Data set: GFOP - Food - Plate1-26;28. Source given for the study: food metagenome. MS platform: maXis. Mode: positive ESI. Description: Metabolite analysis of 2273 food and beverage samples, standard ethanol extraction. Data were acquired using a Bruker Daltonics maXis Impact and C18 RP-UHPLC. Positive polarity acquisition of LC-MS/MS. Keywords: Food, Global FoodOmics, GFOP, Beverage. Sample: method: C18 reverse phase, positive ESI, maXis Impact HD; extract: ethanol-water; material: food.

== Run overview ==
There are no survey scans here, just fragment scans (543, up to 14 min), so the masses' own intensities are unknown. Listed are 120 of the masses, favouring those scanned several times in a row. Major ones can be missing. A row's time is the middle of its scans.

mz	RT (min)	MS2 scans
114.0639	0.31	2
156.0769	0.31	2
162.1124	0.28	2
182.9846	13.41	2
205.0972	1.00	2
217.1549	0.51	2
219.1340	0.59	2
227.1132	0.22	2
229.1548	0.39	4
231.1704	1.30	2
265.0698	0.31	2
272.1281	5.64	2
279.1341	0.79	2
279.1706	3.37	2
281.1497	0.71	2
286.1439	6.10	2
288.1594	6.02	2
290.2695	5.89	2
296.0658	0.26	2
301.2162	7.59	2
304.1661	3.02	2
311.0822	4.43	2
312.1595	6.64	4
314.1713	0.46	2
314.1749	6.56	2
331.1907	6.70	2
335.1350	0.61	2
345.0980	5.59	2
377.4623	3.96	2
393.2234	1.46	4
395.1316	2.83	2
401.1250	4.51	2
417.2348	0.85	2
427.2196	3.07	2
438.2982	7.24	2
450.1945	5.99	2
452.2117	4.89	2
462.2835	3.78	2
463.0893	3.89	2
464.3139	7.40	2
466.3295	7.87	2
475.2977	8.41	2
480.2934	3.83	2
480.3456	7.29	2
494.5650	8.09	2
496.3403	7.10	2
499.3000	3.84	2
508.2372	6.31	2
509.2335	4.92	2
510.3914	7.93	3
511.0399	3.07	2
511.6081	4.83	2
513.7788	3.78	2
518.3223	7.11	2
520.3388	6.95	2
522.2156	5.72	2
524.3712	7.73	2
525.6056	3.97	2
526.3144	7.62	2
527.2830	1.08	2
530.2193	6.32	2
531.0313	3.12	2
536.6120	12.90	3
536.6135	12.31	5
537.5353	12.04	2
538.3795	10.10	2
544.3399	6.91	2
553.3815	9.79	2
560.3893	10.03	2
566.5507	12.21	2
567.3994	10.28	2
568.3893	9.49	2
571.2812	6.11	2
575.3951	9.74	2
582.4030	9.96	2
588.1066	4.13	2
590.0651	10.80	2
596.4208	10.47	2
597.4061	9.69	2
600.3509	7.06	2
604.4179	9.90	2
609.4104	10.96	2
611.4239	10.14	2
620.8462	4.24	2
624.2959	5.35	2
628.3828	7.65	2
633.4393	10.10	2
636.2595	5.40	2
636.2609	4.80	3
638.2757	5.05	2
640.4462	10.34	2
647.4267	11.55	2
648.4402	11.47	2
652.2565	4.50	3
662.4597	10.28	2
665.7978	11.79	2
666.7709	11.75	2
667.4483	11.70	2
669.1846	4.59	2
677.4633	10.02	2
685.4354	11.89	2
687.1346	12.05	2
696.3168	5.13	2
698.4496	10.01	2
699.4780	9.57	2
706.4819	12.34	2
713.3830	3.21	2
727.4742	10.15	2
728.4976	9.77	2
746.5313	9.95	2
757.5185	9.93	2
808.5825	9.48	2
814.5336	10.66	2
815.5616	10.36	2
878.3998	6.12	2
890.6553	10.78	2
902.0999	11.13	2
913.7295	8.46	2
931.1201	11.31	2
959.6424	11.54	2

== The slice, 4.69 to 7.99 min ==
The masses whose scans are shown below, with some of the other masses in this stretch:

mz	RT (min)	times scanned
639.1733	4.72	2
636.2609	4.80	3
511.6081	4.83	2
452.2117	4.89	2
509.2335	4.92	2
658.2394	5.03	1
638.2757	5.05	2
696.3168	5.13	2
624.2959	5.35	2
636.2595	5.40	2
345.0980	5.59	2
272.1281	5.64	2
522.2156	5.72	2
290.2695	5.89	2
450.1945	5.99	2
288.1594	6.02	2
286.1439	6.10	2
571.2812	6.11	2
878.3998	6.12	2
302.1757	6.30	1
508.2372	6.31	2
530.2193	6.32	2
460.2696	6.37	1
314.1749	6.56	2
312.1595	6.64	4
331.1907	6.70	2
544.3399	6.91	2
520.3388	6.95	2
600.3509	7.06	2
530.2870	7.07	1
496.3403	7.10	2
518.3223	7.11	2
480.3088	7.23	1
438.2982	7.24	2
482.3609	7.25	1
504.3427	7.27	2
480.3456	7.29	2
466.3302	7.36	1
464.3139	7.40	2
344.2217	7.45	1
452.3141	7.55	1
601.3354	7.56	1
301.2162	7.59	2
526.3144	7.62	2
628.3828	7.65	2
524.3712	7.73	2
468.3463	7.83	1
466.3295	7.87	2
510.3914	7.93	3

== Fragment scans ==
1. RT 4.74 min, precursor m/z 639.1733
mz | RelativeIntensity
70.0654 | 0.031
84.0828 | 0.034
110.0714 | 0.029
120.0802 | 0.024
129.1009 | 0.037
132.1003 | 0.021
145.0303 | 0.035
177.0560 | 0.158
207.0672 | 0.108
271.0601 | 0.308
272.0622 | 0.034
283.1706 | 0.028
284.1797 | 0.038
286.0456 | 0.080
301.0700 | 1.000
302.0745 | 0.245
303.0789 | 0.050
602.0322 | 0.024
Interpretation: [M+H]+ of C32H30O14; a weak lead is COc1cc(C=CC(=O)OC2C(c3c(O)cc4oc(-c5ccc(O)cc5)cc(=O)c4c3O)OC(CO)C(O)C2O)cc(OC)c1O or something close to it. A better scan would help confirm this.
Fragment ions: m/z 301.0700 C16H13O6+; m/z 271.0601 C15H11O5+
Candidates for C32H30O14 [M+H]+, with the chance of each: 0.25 COc1cc(C=CC(=O)OC2C(c3c(O)cc4oc(-c5ccc(O)cc5)cc(=O)c4c3O)OC(CO)C(O)C2O)cc(OC)c1O; 0.03 COc1cc(C=CC(=O)Oc2cc3oc(-c4ccc(O)cc4)cc(=O)c3c(O)c2C2OC(CO)C(O)C(O)C2O)cc(OC)c1O; 0.03 COc1cc(C=CC(=O)OCC2OC(c3c(O)cc4oc(-c5ccc(O)cc5)cc(=O)c4c3O)C(O)C(O)C2O)cc(OC)c1O (in silico); 0.69 none of these

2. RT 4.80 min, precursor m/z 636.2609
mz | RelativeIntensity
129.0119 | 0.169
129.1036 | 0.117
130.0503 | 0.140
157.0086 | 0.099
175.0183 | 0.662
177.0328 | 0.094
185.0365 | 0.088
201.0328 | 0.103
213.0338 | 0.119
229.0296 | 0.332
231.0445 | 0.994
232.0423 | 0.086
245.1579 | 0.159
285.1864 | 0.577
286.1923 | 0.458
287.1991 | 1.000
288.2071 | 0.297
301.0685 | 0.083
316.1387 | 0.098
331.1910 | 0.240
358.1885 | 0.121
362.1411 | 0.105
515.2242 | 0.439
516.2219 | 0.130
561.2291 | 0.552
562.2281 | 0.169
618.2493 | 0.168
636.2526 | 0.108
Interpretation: Neutral losses: H2O to 618.2493, C2H5NO2 to 561.2291. By mass alone: 130.0503 C5H8NO3+. Tentative formulas, best first: C33H43NNaO8S+, score 0.14.

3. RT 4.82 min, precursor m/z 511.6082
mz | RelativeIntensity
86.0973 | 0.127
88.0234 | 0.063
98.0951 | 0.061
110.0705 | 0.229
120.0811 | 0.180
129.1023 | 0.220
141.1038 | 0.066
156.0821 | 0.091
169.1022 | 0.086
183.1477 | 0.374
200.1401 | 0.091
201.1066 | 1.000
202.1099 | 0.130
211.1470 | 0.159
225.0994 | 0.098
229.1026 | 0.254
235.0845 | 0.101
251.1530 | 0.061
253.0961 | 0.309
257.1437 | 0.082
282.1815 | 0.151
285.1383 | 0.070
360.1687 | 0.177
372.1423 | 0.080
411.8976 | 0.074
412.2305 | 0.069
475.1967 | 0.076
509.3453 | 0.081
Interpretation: By mass alone: 129.1023 C6H13N2O+, 120.0811 C8H10N+, 110.0705 C5H8N3+.

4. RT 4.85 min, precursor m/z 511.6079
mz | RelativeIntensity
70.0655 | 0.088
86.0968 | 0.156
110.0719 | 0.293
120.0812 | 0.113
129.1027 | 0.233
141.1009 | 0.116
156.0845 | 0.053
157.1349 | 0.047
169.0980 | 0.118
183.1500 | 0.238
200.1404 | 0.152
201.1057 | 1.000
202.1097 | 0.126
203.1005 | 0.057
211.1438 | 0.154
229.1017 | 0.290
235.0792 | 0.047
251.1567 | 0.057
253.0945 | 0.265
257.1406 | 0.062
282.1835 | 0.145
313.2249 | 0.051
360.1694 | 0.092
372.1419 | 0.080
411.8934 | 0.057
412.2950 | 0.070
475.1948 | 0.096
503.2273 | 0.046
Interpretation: By mass alone: 129.1027 C6H13N2O+, 120.0812 C8H10N+, 86.0968 C5H12N+, 70.0655 C4H8N+.

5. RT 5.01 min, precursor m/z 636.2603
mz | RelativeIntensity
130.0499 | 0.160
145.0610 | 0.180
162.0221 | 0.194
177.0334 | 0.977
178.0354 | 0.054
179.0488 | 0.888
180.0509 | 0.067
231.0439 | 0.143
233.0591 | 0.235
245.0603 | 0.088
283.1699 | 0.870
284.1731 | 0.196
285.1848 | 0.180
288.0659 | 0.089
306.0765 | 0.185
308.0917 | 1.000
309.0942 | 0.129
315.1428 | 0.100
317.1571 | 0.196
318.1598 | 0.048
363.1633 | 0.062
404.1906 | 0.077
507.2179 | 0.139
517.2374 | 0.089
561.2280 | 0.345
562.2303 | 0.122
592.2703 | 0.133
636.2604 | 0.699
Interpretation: Ion formula probably C30H42N3O10S+.
Fragment ions: m/z 636.2604 C30H42N3O10S+ (precursor); m/z 592.2703 C29H42N3O8S+ (CO2 lost); m/z 561.2280 C28H37N2O8S+ (C2H5NO2 lost); m/z 517.2374 C27H37N2O6S+; m/z 317.1571 C19H25O2S+; m/z 315.1428 C15H23O7+; m/z 285.1848 C19H25O2+; m/z 245.0603 C17H9O2+; m/z 162.0221 C5H8NO3S+; m/z 145.0610 C5H9N2O3+; m/z 130.0499 C5H8NO3+

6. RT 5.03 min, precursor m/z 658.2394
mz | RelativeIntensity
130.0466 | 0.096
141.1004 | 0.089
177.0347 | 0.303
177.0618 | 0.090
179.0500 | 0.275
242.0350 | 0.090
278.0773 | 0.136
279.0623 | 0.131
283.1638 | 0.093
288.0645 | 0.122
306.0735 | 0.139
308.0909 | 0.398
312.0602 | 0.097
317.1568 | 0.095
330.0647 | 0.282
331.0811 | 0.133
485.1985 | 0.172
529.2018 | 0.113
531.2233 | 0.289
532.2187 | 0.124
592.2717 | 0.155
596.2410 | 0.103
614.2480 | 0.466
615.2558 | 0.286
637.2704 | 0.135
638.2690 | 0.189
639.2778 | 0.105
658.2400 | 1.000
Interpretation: Neutral losses: CO2 to 614.2480.

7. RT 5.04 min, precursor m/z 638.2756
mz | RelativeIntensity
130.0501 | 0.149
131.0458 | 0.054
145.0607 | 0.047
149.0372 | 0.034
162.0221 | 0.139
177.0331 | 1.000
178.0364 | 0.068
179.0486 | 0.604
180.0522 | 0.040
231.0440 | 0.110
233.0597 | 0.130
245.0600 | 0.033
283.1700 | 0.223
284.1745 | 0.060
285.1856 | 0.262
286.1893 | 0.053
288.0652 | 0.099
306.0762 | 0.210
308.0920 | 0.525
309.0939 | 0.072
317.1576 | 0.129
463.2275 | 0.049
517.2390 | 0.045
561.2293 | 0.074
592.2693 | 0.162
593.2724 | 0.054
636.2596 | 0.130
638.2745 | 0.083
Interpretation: Neutral losses: CH2O2 to 592.2693. By mass alone: 130.0501 C5H8NO3+.

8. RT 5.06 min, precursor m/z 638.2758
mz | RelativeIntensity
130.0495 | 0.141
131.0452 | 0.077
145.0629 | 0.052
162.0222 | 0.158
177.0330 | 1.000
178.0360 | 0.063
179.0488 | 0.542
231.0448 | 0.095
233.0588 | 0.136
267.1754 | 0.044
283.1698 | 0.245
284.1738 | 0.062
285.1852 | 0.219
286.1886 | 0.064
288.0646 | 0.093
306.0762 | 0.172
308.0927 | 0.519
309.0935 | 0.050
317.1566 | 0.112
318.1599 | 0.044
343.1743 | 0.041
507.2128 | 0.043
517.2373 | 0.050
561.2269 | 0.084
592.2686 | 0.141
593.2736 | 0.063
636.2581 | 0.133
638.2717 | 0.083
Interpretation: Neutral losses: CH2O2 to 592.2686. By mass alone: 130.0495 C5H8NO3+.

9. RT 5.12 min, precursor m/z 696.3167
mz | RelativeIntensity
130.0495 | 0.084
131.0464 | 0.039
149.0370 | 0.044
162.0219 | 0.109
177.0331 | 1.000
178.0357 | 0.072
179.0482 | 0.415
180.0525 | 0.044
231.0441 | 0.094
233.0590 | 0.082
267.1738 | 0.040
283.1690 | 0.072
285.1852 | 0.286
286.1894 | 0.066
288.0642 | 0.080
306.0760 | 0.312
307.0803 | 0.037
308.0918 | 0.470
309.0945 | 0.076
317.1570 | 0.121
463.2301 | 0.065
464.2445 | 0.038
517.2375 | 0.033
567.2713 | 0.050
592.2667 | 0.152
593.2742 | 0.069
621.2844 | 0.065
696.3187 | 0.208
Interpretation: Likely formula C33H49N3O11S ([M+H]+, ion C33H50N3O11S+).
Fragment ions: m/z 696.3187 C33H50N3O11S+ (precursor); m/z 621.2844 C31H45N2O9S+ (C2H5NO2 lost); m/z 593.2742 C26H45N2O11S+; m/z 317.1570 C19H25O2S+; m/z 285.1852 C19H25O2+; m/z 162.0219 C5H8NO3S+; m/z 149.0370 C4H9N2O2S+; m/z 130.0495 C5H8NO3+

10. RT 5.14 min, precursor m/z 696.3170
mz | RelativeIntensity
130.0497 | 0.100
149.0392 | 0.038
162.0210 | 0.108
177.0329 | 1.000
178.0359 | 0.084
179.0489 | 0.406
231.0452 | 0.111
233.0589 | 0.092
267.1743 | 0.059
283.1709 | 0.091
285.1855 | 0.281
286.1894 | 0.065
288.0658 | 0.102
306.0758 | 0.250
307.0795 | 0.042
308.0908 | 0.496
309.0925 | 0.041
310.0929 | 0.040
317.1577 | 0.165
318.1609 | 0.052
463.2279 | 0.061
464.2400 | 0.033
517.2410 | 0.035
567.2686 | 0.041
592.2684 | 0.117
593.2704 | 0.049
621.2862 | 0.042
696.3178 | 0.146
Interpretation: Likely formula C33H49N3O11S ([M+H]+, ion C33H50N3O11S+).
Fragment ions: m/z 696.3178 C33H50N3O11S+ (precursor); m/z 621.2862 C31H45N2O9S+ (C2H5NO2 lost); m/z 592.2684 C29H42N3O8S+; m/z 567.2686 C31H39N2O8+; m/z 317.1577 C19H25O2S+; m/z 285.1855 C19H25O2+; m/z 231.0452 C4H11N2O9+; m/z 130.0497 C5H8NO3+

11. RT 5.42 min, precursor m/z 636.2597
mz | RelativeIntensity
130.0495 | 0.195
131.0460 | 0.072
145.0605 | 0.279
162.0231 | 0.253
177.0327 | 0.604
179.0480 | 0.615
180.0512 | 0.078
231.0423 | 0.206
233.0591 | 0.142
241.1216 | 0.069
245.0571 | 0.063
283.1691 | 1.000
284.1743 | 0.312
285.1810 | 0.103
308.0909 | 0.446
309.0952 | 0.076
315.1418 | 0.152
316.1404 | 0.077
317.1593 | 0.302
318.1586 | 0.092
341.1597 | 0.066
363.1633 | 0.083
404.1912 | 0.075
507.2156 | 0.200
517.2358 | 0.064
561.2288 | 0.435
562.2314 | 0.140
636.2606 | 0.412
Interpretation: Ion formula probably C30H42N3O10S+.
Fragment ions: m/z 636.2606 C30H42N3O10S+ (precursor); m/z 561.2288 C28H37N2O8S+ (C2H5NO2 lost); m/z 517.2358 C27H37N2O6S+; m/z 507.2156 C25H35N2O7S+; m/z 404.1912 C18H30NO9+; m/z 341.1597 C17H25O7+; m/z 318.1586 C20H20N3O+; m/z 317.1593 C15H25O7+; m/z 316.1404 C14H22NO7+; m/z 315.1418 C19H23O2S+; m/z 285.1810 C14H25N2O4+; m/z 179.0480 C5H11N2O3S+; m/z 145.0605 C5H9N2O3+; m/z 131.0460 C4H7N2O3+; m/z 130.0495 C5H8NO3+

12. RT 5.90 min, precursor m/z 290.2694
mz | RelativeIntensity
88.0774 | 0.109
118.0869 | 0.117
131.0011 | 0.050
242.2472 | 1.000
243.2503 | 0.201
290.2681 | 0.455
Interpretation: Likely formula C16H35NO3 ([M+H]+, ion C16H36NO3+). Likely class: Organonitrogen compounds.
Fragment ions: m/z 290.2681 C16H36NO3+ (precursor); m/z 242.2472 C15H32NO+ (CH4O2 lost); m/z 118.0869 C5H12NO2+
Candidates for C16H35NO3 [M+H]+, with the chance of each: 0.46 N,N-bis(2-hydroxyethyl)dodecan-1-amine oxide, CCCCCCCCCCCC[N+]([O-])(CCO)CCO; 0.54 none of these

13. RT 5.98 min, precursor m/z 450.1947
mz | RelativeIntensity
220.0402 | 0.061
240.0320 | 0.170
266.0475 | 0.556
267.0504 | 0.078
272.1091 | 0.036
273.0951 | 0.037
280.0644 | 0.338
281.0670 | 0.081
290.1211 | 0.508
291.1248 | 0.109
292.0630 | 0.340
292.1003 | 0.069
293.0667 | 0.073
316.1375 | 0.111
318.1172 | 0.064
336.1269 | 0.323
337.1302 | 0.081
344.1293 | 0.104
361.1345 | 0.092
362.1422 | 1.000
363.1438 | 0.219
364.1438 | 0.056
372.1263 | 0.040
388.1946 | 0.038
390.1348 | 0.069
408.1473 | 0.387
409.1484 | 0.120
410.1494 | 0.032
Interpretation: Ion formula probably C23H32NO6S+.
Fragment ions: m/z 408.1473 C20H26NO6S+ (C3H6 lost); m/z 362.1422 C19H24NO4S+ (C4H8O2 lost); m/z 344.1293 C16H24O6S+•; m/z 336.1269 C17H22NO4S+; m/z 318.1172 C17H20NO3S+; m/z 316.1375 C18H22NO2S+; m/z 292.1003 C15H18NO3S+; m/z 292.0630 C14H14NO4S+; m/z 290.1211 C16H20NO2S+; m/z 280.0644 C13H14NO4S+; m/z 266.0475 C12H12NO4S+; m/z 240.0320 C10H10NO4S+

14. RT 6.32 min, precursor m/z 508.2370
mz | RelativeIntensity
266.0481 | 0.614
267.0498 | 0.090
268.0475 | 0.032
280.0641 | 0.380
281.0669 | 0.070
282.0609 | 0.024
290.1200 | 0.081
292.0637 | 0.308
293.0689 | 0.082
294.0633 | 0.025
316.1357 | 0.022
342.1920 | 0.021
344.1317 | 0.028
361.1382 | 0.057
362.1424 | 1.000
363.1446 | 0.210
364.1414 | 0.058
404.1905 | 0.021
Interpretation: Tentative formulas, best first: C26H38NO7S+, score 0.50.

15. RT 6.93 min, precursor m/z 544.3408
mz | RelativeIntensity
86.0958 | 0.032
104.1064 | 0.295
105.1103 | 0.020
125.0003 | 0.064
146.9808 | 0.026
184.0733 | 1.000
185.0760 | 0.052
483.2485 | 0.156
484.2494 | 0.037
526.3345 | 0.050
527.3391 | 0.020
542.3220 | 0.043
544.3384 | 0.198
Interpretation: Likely the lipid LPC 20:4 (C28H50NO7P, [M+H]+).
Fragment ions: m/z 544.3384 C28H51NO7P+ (precursor); m/z 184.0733 C5H15NO4P+; m/z 125.0003 C2H6O4P+; m/z 104.1064 C5H14NO+

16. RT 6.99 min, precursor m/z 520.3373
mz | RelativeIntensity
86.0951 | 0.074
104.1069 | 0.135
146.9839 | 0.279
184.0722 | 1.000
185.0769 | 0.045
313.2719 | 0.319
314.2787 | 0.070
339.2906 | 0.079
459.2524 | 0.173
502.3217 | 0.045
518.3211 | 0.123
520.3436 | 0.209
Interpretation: A weak lead: LPC 18:2, C26H50NO7P, [M+H]+.
Fragment ions: m/z 520.3436 C26H51NO7P+ (precursor); m/z 339.2906 C21H39O3+; m/z 146.9839 C4H4O4P+; m/z 104.1069 C5H14NO+

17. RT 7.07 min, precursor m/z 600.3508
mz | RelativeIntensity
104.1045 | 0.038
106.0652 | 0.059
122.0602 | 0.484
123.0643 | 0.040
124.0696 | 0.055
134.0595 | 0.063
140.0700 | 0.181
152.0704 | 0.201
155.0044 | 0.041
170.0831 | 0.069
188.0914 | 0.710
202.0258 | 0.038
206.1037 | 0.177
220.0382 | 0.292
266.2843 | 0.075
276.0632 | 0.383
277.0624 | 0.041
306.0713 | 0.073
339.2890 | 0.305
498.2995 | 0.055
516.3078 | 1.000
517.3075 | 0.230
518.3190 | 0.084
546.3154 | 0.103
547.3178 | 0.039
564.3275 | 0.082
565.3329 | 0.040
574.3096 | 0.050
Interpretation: By mass alone: 152.0704 C8H10NO2+, 122.0602 C7H8NO+, 106.0652 C7H8N+.

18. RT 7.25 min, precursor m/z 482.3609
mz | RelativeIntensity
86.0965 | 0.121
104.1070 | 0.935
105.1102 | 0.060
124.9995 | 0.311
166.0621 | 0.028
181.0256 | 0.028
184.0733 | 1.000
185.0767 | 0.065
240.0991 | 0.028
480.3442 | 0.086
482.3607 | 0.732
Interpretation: LPC O-16:0, C24H52NO6P, [M+H]+ (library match).
Fragment ions: m/z 482.3607 C24H53NO6P+ (precursor); m/z 184.0733 C5H15NO4P+; m/z 166.0621 C5H13NO3P+; m/z 124.9995 C2H6O4P+; m/z 104.1070 C5H14NO+; m/z 86.0965 C5H12N+

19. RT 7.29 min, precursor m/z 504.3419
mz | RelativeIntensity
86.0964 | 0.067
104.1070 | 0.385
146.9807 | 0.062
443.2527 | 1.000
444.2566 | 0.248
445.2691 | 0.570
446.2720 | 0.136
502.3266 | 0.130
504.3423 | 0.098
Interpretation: Elutes with scan 18, and together they fit one molecule, C24H52NO6P, as [M+H]+ there and [M+Na]+ here. That would make the ion C24H52NNaO6P+.

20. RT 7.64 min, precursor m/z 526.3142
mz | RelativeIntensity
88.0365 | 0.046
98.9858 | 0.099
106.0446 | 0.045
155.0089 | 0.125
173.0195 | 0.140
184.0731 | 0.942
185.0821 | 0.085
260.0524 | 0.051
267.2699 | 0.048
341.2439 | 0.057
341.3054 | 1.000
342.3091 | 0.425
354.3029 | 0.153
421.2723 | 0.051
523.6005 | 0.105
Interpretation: A weak lead: LPS 18:0, C24H48NO9P, [M+H]+.
Fragment ions: m/z 421.2723 C21H42O6P+; m/z 341.3054 C21H41O3+; m/z 341.2439 C16H38O5P+; m/z 260.0524 C6H15NO8P+; m/z 184.0731 C5H15NO4P+

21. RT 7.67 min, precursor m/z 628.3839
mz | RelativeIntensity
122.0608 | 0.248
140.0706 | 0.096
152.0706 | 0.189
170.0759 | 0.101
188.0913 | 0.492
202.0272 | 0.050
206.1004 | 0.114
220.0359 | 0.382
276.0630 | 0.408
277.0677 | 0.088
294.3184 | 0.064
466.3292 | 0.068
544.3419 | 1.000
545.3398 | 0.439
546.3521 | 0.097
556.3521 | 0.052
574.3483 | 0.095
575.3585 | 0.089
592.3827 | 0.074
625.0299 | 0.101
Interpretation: By mass alone: 152.0706 C8H10NO2+, 140.0706 C7H10NO2+.

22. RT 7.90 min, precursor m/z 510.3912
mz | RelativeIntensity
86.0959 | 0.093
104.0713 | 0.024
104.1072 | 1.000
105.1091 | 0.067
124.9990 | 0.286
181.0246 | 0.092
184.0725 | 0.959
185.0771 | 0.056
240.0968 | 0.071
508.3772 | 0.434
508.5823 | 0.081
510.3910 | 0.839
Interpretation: Likely formula C26H56NO6P ([M+H]+, ion C26H57NO6P+). Likely class: Glycerophospholipids.
Fragment ions: m/z 510.3910 C26H57NO6P+ (precursor); m/z 184.0725 C5H15NO4P+; m/z 124.9990 C2H6O4P+; m/z 104.1072 C5H14NO+; m/z 86.0959 C5H12N+

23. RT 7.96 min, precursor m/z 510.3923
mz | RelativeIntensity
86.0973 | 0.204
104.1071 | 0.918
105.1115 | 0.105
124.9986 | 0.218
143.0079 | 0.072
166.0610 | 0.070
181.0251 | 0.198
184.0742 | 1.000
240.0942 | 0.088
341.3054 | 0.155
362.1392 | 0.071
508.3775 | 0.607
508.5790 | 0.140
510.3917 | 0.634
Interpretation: A weak lead: LPC O-18:0, C26H56NO6P, [M+H]+. A better scan would help confirm this.
Fragment ions: m/z 510.3917 C26H57NO6P+ (precursor); m/z 341.3054 C21H41O3+; m/z 184.0742 C5H15NO4P+; m/z 181.0251 C5H10O5P+; m/z 104.1071 C5H14NO+; m/z 86.0973 C5H12N+

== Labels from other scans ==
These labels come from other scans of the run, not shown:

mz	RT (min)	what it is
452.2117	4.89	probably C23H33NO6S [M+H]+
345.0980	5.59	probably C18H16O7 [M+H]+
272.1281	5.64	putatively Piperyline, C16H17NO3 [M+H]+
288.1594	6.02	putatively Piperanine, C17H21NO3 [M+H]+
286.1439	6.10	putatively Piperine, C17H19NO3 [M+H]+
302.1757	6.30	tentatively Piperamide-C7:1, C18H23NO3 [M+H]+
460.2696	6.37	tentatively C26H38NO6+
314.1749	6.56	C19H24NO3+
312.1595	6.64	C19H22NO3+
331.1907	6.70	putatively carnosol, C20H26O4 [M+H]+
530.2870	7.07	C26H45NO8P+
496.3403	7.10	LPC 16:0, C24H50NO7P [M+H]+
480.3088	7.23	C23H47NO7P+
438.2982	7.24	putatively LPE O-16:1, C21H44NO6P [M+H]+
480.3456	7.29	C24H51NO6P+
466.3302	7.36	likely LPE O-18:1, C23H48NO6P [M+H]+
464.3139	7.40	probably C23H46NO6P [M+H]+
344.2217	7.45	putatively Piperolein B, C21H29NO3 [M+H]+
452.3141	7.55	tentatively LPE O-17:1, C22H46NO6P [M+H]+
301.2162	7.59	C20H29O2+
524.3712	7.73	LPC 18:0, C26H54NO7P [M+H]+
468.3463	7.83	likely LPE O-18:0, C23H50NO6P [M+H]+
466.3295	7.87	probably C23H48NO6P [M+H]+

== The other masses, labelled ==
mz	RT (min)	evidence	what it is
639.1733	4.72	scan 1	tentatively COc1cc(C=CC(=O)OC2C(c3c(O)cc4oc(-c5ccc(O)cc5)cc(=O)c4c3O)OC(CO)C(O)C2O)cc(OC)c1O or an isomer, C32H30O14 [M+H]+
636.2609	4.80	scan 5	tentatively C30H42N3O10S+
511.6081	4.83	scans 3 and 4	unlabelled
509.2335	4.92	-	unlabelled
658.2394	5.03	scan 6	unlabelled
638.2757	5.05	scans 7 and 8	unlabelled
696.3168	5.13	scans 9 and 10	probably C33H49N3O11S [M+H]+
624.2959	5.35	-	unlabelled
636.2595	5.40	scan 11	tentatively C30H42N3O10S+
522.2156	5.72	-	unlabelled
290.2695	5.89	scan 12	probably C16H35NO3 [M+H]+
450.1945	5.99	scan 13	tentatively C23H32NO6S+
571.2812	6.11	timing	probably [2M+H]+ of the molecule that gives 286.1439 (putatively Piperine)
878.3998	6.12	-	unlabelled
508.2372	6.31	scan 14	unlabelled
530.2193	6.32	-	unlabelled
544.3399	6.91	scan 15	likely LPC 20:4, C28H50NO7P [M+H]+
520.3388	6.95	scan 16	tentatively LPC 18:2, C26H50NO7P [M+H]+
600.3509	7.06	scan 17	unlabelled
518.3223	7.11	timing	probably [M+Na]+ of the molecule that gives 496.3403 (LPC 16:0)
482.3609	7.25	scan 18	putatively LPC O-16:0, C24H52NO6P [M+H]+
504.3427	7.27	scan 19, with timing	probably [M+Na]+ of the molecule that gives 482.3609 (putatively LPC O-16:0)
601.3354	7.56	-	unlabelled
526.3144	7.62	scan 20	tentatively LPS 18:0, C24H48NO9P [M+H]+
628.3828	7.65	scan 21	unlabelled
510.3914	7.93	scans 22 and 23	tentatively LPC O-18:0, C26H56NO6P [M+H]+

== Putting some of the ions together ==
- At 6.10 min, 2 masses probably come from one molecule, putatively Piperine (C17H19NO3): 286.1439 [M+H]+ and 571.2812 [2M+H]+.
- At 7.10 min, 2 masses probably come from one molecule, LPC 16:0 (C24H50NO7P): 496.3403 [M+H]+ and 518.3223 [M+Na]+.
- At 7.25 min, 2 masses probably come from one molecule, putatively LPC O-16:0 (C24H52NO6P): 482.3609 [M+H]+ and 504.3427 [M+Na]+.